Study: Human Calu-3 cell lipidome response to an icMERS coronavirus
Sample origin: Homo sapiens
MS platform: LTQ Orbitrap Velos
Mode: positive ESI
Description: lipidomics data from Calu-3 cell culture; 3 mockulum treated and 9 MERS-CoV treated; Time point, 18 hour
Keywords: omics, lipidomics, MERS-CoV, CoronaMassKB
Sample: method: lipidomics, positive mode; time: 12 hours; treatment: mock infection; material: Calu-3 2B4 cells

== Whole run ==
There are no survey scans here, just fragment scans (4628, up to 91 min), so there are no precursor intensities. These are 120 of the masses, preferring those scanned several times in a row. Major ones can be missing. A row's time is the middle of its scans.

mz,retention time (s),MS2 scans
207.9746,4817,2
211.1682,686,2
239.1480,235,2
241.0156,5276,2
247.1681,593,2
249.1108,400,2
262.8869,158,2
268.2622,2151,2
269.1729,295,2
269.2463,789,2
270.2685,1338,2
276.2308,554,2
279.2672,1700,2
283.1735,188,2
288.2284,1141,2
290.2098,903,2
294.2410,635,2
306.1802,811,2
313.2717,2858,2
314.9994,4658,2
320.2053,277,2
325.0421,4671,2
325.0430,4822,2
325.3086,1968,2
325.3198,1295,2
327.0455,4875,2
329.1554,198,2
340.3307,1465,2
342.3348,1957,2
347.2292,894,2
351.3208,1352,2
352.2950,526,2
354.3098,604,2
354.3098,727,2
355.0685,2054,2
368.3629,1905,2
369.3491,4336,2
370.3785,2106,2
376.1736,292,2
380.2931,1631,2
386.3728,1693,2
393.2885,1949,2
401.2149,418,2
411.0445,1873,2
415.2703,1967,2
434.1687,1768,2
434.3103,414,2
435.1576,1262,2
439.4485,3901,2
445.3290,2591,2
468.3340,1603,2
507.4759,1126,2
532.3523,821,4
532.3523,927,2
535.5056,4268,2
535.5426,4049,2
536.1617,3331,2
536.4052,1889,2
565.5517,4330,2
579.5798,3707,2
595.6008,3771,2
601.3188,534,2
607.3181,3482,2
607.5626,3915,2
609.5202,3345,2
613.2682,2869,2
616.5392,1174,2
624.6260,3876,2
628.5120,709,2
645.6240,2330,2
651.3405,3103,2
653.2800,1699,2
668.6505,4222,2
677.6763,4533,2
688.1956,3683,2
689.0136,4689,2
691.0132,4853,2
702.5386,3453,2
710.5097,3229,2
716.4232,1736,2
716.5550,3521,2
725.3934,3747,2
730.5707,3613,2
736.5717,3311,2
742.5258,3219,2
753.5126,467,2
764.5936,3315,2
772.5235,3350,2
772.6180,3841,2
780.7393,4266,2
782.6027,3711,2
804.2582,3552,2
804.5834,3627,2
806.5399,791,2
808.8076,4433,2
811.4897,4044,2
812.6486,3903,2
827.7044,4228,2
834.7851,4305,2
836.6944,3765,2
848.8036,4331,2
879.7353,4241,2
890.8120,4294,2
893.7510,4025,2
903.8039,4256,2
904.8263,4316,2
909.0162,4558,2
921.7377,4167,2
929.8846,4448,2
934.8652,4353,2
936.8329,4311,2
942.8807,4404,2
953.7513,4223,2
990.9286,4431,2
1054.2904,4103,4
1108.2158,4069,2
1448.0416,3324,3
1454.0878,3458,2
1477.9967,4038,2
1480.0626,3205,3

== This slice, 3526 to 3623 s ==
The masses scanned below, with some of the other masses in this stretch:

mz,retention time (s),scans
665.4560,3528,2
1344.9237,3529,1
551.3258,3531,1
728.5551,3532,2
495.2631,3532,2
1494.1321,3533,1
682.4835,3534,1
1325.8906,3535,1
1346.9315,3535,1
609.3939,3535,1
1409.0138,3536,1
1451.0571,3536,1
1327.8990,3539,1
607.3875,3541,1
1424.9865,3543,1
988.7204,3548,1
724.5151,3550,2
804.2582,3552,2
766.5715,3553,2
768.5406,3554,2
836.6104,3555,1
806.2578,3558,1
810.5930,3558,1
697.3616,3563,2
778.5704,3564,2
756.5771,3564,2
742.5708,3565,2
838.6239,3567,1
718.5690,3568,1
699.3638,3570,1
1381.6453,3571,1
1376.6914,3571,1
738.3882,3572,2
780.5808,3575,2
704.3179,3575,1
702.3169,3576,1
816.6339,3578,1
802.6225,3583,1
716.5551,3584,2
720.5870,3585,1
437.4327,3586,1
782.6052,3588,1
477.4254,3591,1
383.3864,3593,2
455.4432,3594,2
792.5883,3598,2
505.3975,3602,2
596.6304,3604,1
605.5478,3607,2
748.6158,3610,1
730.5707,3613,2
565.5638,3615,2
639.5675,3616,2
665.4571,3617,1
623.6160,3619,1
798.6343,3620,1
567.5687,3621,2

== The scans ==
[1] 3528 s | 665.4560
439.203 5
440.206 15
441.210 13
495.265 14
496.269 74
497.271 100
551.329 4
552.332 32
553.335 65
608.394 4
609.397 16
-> Ion formula probably C42H64O4P+. The selected precursor is its M+2 isotope peak.

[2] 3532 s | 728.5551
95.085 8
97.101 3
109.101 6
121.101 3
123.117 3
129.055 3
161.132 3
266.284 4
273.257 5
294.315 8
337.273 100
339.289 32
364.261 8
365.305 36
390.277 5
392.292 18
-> Likely formula C41H78NO7P ([M+H]+, ion C41H79NO7P+).
Assigned peaks: m/z 95.085 C7H11+; m/z 109.101 C8H13+; m/z 266.284 C18H36N+; m/z 273.257 C20H33+; m/z 294.315 C20H40N+; m/z 337.273 C21H37O3+; m/z 339.289 C21H39O3+; m/z 364.261 C18H39NO4P+; m/z 365.305 C23H41O3+; m/z 390.277 C20H41NO4P+; m/z 392.292 C20H43NO4P+

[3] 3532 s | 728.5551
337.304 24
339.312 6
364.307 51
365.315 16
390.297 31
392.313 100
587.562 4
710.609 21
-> Ion formula probably C41H79NO7P+.

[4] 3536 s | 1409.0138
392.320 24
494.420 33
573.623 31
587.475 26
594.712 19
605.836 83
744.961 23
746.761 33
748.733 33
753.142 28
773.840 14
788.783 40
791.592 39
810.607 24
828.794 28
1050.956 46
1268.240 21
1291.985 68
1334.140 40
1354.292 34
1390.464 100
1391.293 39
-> Ion formula probably C76H148NO17P2+. Much of the strong signal is not assigned to this ion.

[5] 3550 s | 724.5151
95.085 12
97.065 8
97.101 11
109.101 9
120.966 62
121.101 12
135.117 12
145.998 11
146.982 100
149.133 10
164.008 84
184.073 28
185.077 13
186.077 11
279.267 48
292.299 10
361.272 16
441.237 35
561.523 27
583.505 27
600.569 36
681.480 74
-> Fragments with one fitting formula: 149.133 C11H17+, 135.117 C10H15+, 121.101 C9H13+, 109.101 C8H13+, 97.101 C7H13+, 97.065 C6H9O+, 95.085 C7H11+.

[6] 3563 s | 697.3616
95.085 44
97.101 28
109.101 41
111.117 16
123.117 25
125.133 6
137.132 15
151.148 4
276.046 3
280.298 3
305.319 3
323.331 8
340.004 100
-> Fragments with one fitting formula: 137.132 C10H17+, 125.133 C9H17+, 123.117 C9H15+, 111.117 C8H15+, 109.101 C8H13+, 97.101 C7H13+, 95.085 C7H11+.

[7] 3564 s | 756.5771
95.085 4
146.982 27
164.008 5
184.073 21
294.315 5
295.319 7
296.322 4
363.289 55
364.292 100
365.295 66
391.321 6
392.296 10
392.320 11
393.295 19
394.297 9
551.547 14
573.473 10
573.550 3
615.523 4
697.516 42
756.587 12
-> Ion formula probably C43H81NO7P+. The selected precursor is its M+2 isotope peak.

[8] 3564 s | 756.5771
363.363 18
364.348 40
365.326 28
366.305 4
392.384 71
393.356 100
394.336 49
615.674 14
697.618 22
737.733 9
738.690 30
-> The ion is C43H81NO7P+. The selected precursor is its M+2 isotope peak.

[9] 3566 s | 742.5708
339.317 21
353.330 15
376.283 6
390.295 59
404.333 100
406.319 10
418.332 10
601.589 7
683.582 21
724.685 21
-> The ion is C42H81NO7P+. This scan alone may not settle the call.

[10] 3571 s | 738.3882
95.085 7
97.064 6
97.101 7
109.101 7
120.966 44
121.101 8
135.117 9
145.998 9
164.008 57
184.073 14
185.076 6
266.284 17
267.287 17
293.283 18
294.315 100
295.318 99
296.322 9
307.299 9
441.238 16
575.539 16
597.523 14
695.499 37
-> Fragments with one fitting formula: 135.117 C10H15+, 121.101 C9H13+, 109.101 C8H13+, 97.101 C7H13+, 97.064 C6H9O+, 95.085 C7H11+.

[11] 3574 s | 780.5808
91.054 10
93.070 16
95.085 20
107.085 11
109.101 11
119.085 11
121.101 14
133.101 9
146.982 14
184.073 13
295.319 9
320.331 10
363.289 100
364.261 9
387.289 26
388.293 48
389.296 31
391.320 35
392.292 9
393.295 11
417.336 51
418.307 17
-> Fragments with one fitting formula: 133.101 C10H13+, 121.101 C9H13+, 119.085 C9H11+, 109.101 C8H13+, 107.085 C8H11+, 95.085 C7H11+, 93.070 C7H9+, 91.054 C7H7+.

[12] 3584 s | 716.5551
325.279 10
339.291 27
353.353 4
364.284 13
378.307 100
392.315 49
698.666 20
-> The ion is C40H79NO7P+. This scan alone may not settle the call.

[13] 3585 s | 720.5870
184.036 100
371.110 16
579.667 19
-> Ion formula probably C40H83NO7P+.
Assigned peaks: m/z 184.036 C4H11NO5P+

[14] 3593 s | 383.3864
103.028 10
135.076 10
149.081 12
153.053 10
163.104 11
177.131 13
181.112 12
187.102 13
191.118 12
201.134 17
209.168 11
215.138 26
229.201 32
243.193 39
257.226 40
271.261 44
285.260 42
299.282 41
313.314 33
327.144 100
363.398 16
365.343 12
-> Ion formula probably C25H51O2+. Much of the strong signal is not assigned to this ion.

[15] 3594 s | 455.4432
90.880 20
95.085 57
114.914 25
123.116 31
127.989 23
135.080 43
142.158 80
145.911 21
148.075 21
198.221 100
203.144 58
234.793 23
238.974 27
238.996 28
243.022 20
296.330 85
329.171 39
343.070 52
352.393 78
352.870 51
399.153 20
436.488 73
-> Ion formula probably C29H59O3+. This scan alone may not settle the call.

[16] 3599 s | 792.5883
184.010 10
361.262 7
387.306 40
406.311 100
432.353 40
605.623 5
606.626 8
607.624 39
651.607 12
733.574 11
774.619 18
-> Ion formula probably C46H83NO7P+. This scan alone may not settle the call.
Assigned peaks: m/z 387.306 C29H39+; m/z 406.311 C28H40NO+; m/z 651.607 C45H79O2+; m/z 733.574 C44H80NO5P+•

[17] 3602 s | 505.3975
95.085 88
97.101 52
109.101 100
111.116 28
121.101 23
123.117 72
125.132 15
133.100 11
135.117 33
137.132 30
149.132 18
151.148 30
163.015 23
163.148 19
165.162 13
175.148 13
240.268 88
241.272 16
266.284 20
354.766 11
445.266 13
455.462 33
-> Ion formula probably C30H53N2O4+. This scan alone may not settle the call.
Assigned peaks: m/z 95.085 C7H11+; m/z 97.101 C7H13+; m/z 109.101 C8H13+; m/z 111.116 C8H15+; m/z 121.101 C9H13+; m/z 123.117 C9H15+; m/z 125.132 C9H17+; m/z 133.100 C10H13+; m/z 135.117 C10H15+; m/z 137.132 C10H17+; m/z 149.132 C11H17+; m/z 151.148 C11H19+; m/z 163.148 C12H19+; m/z 175.148 C13H19+; m/z 240.268 C16H34N+; m/z 266.284 C18H36N+

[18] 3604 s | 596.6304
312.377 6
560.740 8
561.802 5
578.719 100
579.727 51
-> Ion formula probably C39H82NO2+.

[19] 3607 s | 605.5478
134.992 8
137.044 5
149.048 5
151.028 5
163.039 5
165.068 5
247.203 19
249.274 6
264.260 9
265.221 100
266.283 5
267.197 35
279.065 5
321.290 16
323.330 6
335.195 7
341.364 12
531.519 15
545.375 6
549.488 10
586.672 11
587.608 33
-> Ion formula probably C39H73O4+.

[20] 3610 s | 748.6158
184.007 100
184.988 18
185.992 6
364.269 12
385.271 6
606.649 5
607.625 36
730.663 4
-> Formula candidates: C42H87NO7P+ 0.28.

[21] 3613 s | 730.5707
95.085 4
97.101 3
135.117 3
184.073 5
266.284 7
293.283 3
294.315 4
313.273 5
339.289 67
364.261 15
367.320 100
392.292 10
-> The ion is C41H81NO7P+.
Assigned peaks: m/z 184.073 C5H15NO4P+; m/z 266.284 C18H36N+; m/z 294.315 C20H40N+; m/z 313.273 C19H37O3+; m/z 339.289 C21H39O3+; m/z 364.261 C18H39NO4P+; m/z 367.320 C23H43O3+; m/z 392.292 C20H43NO4P+

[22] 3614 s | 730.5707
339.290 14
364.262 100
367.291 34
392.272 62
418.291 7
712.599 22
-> Ion formula probably C41H81NO7P+. Likely class: Glycerophospholipids.
Assigned peaks: m/z 339.290 C21H39O3+

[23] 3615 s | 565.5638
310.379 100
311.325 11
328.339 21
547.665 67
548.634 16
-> The ion is C36H73N2O2+. This scan alone may not settle the call. Much of the strong signal is not assigned to this ion.

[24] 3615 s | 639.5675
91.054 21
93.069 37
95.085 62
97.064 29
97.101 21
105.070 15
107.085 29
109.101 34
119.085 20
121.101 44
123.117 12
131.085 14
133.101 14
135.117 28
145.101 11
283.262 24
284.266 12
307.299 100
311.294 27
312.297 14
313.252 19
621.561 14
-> Ion formula probably C43H75O3+.
Assigned peaks: m/z 91.054 C7H7+; m/z 93.069 C7H9+; m/z 95.085 C7H11+; m/z 97.064 C6H9O+; m/z 97.101 C7H13+; m/z 105.070 C8H9+; m/z 107.085 C8H11+; m/z 109.101 C8H13+; m/z 119.085 C9H11+; m/z 121.101 C9H13+; m/z 123.117 C9H15+; m/z 131.085 C10H11+; m/z 133.101 C10H13+; m/z 135.117 C10H15+; m/z 145.101 C11H13+; m/z 283.262 C18H35O2+; m/z 307.299 C21H39O+; m/z 311.294 C20H39O2+; m/z 313.252 C22H33O+; m/z 621.561 C43H73O2+

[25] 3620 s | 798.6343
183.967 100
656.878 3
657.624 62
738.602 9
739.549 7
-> Ion formula probably C46H89NO7P+. This scan alone may not settle the call. Much of the strong signal is not assigned to this ion.

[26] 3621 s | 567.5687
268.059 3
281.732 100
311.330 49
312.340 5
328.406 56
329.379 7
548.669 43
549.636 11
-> Ion formula probably C36H73N2O2+. The selected precursor is its M+2 isotope peak.

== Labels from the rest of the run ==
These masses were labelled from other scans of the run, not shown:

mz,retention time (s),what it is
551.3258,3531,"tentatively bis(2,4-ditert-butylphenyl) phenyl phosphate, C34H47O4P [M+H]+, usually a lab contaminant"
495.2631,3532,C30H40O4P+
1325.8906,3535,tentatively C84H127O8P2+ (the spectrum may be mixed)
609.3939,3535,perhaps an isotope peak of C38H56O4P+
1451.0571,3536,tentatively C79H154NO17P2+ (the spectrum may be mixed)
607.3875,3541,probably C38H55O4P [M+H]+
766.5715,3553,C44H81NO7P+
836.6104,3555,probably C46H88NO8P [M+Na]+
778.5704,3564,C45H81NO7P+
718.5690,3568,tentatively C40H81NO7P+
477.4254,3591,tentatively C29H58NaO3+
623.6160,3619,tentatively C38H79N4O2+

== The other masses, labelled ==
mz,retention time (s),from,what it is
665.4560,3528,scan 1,perhaps an isotope peak of C42H64O4P+
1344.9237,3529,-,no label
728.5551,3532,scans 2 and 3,probably C41H78NO7P [M+H]+
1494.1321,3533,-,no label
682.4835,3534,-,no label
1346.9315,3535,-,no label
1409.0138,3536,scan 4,tentatively C76H148NO17P2+ (the spectrum may be mixed)
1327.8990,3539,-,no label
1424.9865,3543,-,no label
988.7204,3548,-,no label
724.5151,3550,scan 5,no label
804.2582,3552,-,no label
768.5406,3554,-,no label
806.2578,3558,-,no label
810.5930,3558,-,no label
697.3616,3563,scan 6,no label
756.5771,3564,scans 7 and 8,perhaps an isotope peak of C43H81NO7P+
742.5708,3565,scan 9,probably C42H81NO7P+
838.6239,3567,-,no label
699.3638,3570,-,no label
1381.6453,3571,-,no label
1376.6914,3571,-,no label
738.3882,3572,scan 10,no label
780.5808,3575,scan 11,no label
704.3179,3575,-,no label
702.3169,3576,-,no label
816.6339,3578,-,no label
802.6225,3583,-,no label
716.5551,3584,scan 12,probably C40H79NO7P+
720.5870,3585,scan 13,tentatively C40H83NO7P+
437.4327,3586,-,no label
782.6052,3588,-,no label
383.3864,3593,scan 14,tentatively C25H51O2+ (the spectrum may be mixed)
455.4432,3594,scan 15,tentatively C29H59O3+
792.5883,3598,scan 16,tentatively C46H83NO7P+
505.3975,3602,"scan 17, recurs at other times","tentatively C30H53N2O4+ (perhaps background, or a peak's tail)"
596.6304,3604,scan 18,tentatively C39H82NO2+
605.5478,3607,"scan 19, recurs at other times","tentatively C39H73O4+ (perhaps background, or a peak's tail)"
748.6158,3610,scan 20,no label
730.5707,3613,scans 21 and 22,C41H81NO7P+
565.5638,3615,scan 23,probably C36H73N2O2+ (the spectrum may be mixed)
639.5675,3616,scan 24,tentatively C43H75O3+
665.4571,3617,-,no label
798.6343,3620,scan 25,tentatively C46H89NO7P+ (the spectrum may be mixed)
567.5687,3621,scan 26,perhaps an isotope peak of C36H73N2O2+